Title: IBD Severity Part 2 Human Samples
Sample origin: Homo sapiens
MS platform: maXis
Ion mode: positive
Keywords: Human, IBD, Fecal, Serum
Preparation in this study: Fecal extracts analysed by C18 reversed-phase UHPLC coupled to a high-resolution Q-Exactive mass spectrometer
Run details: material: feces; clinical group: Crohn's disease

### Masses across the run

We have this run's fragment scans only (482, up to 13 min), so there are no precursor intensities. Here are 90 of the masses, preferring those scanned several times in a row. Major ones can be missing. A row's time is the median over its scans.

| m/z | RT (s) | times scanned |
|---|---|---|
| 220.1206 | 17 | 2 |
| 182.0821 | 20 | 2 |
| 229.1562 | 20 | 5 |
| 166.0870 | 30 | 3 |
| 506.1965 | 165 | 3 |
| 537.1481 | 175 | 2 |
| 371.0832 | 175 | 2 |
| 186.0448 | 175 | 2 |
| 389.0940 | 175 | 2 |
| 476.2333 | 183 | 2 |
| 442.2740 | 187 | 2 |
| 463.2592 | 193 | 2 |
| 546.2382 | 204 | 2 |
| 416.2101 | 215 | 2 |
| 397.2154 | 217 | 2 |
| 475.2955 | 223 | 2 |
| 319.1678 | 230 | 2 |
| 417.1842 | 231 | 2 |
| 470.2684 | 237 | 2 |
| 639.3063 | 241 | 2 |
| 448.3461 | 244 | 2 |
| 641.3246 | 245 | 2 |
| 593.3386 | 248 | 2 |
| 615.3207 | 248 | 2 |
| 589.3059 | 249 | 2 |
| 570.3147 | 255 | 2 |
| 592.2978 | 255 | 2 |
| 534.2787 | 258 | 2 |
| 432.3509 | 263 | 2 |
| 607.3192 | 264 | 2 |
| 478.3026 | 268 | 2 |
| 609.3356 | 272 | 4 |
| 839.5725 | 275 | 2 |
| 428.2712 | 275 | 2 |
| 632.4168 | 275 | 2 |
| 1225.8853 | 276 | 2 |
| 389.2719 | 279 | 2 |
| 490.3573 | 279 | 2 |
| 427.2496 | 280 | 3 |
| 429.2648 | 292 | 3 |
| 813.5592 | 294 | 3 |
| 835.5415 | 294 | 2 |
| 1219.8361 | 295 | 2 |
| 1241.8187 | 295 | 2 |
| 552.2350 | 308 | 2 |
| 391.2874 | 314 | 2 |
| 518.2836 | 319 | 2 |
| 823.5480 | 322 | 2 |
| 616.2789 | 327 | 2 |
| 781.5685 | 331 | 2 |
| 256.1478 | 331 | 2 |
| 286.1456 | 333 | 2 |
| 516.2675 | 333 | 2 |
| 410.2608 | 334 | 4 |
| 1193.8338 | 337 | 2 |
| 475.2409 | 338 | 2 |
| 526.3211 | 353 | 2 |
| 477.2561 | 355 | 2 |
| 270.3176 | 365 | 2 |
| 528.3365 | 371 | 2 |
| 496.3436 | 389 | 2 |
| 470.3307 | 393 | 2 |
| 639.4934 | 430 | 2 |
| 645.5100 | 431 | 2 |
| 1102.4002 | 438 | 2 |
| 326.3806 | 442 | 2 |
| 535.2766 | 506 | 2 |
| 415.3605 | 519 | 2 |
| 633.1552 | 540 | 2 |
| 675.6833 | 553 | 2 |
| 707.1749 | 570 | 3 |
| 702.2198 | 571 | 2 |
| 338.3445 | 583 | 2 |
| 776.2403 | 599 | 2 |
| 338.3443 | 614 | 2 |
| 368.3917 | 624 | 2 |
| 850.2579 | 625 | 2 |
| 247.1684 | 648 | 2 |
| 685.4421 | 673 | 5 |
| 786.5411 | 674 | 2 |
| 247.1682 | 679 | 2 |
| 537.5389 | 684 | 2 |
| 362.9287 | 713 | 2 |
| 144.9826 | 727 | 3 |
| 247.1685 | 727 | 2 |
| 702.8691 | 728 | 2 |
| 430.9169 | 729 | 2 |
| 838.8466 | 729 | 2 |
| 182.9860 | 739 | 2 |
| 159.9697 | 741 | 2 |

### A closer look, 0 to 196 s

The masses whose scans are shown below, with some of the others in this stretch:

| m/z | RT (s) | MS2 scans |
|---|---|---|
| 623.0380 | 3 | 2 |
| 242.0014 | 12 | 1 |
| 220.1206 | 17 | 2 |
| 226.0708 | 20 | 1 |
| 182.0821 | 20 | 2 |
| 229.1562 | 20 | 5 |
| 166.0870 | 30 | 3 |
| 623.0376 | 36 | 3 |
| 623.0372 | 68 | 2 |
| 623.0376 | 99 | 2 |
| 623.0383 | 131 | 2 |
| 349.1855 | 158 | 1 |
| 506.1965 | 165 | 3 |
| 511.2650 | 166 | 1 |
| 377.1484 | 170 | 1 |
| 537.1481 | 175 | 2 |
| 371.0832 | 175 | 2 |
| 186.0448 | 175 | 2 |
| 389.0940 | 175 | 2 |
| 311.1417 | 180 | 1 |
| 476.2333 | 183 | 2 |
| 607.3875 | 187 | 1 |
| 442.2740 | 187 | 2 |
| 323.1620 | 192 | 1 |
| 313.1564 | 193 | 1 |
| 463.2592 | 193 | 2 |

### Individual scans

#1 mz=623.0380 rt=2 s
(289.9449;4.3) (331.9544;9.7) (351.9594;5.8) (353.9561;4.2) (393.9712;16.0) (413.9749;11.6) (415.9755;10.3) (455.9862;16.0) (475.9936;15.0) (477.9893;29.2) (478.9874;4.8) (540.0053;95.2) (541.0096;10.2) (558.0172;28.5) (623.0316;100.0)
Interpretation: Reads as inorganic or metal-containing ion. A better scan would help confirm this.

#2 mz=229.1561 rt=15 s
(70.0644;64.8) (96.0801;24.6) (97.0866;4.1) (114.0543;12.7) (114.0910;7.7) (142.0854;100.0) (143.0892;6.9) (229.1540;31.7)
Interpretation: Tentatively Tmap, CC(C(=O)N1CCCC1C(=O)[O-])[N+](C)(C)C (C11H21N2O3, [M]+).
Possible structures (probability): Tmap, CC(C(=O)N1CCCC1C(=O)[O-])[N+](C)(C)C as [M]+ (66%) | C[N+](C)(C)CCC(=O)N1CCCC1C(=O)O as [M]+ (in silico) (3%) | something else (31%)

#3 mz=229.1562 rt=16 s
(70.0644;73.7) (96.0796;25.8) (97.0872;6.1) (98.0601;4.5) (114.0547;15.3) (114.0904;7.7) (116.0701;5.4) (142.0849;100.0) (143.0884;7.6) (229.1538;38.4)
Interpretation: Tentatively Tmap, CC(C(=O)N1CCCC1C(=O)[O-])[N+](C)(C)C (C11H21N2O3, [M]+). Class: Carboxylic acids and derivatives.
Possible structures for C11H20N2O3 [M]+ (probability): Tmap, CC(C(=O)N1CCCC1C(=O)[O-])[N+](C)(C)C (67%) | something else (33%)

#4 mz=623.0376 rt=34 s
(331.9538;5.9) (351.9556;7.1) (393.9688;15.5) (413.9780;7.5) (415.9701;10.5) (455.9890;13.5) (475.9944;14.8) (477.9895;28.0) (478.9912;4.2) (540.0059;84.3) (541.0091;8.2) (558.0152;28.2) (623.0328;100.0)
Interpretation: Reads as inorganic or metal-containing ion. A better scan would help confirm this.

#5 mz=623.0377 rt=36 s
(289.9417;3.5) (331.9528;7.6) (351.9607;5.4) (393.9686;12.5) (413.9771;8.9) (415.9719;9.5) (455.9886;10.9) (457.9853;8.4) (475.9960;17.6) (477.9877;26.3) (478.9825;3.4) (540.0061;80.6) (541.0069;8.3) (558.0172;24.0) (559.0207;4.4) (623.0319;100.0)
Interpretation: Reads as inorganic or metal-containing ion. A better scan would help confirm this.

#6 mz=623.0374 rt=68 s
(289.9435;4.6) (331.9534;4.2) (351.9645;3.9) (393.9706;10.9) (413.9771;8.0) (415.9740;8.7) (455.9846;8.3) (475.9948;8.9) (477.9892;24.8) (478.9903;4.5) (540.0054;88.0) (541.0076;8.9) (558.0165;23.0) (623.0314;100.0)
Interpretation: Reads as inorganic or metal-containing ion. A better scan would help confirm this.

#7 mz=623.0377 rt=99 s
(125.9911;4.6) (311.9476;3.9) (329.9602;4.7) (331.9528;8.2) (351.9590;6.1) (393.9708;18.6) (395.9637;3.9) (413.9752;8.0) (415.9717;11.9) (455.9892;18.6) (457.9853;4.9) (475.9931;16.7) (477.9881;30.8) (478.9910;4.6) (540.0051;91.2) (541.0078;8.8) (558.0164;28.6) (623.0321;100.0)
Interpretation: Reads as inorganic or metal-containing ion. A better scan would help confirm this.

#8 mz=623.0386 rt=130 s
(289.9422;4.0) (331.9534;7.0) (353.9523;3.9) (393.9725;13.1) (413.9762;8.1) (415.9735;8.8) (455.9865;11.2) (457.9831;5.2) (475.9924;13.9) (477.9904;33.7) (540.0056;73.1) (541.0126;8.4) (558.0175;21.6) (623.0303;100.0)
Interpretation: Reads as inorganic or metal-containing ion. A better scan would help confirm this.

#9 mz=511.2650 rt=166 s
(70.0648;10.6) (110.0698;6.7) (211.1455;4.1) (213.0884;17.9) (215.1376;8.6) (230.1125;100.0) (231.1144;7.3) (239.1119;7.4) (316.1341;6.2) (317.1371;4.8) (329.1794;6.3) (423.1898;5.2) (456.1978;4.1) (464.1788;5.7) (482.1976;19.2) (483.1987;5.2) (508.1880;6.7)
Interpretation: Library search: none. No formula scored well. By mass alone: 110.0698 C5H8N3+, 70.0648 C4H8N+.

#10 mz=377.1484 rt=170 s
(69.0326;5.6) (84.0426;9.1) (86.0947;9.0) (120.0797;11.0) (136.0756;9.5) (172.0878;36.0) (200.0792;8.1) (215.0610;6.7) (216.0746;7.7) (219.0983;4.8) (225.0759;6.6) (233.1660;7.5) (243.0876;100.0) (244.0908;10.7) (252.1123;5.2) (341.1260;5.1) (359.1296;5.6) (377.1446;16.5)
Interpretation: Level 3: C17H20N4O6 | [M+H]+ | Riboflavin or isomer | C(O)C(O)C(O)C(O)Cn1c2nc(=O)[nH]c(=O)c-2nc2cc(C)c(C)cc21. Belongs to Organoheterocyclic compounds / Pteridines and derivatives.

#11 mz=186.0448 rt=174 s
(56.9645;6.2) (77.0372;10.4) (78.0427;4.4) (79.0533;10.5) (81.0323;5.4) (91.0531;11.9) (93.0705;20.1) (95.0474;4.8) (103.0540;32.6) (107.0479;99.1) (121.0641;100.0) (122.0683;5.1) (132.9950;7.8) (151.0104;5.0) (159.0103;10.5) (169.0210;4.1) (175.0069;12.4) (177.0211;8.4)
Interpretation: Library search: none. No formula scored well. By mass alone: 121.0641 C8H9O+.

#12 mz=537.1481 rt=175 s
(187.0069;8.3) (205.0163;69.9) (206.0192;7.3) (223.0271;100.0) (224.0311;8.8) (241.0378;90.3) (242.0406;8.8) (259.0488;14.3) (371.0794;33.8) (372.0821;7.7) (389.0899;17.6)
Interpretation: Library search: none. Tentative formulas, best first: C26H25N4O7S+ 0.10.

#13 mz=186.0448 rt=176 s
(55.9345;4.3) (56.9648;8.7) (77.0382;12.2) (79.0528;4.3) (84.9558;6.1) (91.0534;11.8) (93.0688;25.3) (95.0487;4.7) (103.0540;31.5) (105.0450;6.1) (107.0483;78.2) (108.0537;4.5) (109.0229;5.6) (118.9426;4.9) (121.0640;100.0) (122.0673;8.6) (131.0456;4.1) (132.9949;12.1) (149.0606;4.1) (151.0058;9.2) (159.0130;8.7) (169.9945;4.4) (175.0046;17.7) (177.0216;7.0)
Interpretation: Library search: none. No formula scored well. By mass alone: 121.0640 C8H9O+, 107.0483 C7H7O+.

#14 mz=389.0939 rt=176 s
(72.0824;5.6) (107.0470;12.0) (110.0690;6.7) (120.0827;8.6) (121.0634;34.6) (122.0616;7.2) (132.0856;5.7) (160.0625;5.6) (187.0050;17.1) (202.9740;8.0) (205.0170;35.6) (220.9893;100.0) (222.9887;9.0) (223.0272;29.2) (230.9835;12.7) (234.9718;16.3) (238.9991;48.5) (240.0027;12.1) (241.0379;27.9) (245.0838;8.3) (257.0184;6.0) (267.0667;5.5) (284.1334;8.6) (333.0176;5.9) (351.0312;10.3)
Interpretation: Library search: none. Tentative formulas, best first: C17H17N4O5S+ 0.31.

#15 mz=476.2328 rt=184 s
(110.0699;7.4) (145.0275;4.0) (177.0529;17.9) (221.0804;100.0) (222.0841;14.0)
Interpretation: Ion formula probably C25H34NO8+.

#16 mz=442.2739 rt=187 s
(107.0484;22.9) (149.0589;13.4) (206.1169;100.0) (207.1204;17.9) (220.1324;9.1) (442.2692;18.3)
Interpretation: Ion C25H36N3O4+, likely [M+H]+ of C25H35N3O4; structure open.
Possible structures for C25H35N3O4 [M+H]+ (probability): O=C(CCc1ccccc1O)NCCCCNCCCNC(=O)CCc1ccccc1O (in silico) (14%) | something else (86%)

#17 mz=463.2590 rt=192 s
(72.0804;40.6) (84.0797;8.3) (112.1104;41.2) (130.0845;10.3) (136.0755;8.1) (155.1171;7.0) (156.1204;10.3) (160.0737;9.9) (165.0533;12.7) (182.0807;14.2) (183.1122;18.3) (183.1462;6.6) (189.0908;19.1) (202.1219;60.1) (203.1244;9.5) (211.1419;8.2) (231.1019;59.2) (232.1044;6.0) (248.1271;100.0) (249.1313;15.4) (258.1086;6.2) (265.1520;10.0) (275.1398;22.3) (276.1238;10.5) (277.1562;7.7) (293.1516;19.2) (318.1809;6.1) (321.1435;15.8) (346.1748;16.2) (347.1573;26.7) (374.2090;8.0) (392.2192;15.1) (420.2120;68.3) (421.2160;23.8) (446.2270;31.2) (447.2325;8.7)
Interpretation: Ion C23H35N4O6+, likely [M+H]+ of C23H34N4O6; structure open.

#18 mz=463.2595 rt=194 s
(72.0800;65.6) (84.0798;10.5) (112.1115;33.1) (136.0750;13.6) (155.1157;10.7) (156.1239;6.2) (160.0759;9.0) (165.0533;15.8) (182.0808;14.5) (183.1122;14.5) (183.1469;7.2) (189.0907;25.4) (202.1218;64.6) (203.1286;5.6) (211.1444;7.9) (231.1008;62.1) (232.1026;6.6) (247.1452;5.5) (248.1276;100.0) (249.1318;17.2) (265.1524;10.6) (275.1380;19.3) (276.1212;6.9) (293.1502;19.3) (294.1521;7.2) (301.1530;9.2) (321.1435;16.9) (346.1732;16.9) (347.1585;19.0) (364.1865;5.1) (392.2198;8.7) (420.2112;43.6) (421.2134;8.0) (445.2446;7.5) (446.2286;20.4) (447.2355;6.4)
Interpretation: Peaks explained: 420.2112 C21H30N3O6+, 231.1008 C14H15O3+, 202.1218 C13H16NO+, 72.0800 C4H10N+. Ion C23H35N4O6+, likely [M+H]+ of C23H34N4O6; structure open.

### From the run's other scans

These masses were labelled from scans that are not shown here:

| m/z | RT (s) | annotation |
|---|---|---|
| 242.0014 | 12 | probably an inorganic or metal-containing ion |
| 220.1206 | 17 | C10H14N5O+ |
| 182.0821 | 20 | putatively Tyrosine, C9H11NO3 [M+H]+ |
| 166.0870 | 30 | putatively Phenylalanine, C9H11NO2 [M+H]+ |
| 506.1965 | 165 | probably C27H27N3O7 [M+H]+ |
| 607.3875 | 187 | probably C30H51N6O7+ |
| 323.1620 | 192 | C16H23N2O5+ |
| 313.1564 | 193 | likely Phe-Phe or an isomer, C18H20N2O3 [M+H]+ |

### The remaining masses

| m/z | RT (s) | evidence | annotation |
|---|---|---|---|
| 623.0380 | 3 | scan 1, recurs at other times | probably an inorganic or metal-containing ion (perhaps background, or a peak's tail) |
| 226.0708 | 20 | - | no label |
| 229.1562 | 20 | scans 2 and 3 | tentatively Tmap, C11H21N2O3 [M]+ |
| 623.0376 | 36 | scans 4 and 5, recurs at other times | probably an inorganic or metal-containing ion (perhaps background, or a peak's tail) |
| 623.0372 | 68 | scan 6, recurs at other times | probably an inorganic or metal-containing ion (perhaps background, or a peak's tail) |
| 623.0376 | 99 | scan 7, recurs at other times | probably an inorganic or metal-containing ion (perhaps background, or a peak's tail) |
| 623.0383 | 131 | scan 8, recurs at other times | probably an inorganic or metal-containing ion (perhaps background, or a peak's tail) |
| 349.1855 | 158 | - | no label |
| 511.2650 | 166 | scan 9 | no label |
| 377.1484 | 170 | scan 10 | tentatively Riboflavin or an isomer, C17H20N4O6 [M+H]+ |
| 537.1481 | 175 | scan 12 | no label |
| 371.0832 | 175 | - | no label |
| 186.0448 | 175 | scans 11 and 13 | no label |
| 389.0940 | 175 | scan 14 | no label |
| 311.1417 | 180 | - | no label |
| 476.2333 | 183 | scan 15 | tentatively C25H34NO8+ |
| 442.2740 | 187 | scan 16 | probably C25H35N3O4 [M+H]+ |
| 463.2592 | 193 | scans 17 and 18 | probably C23H34N4O6 [M+H]+ |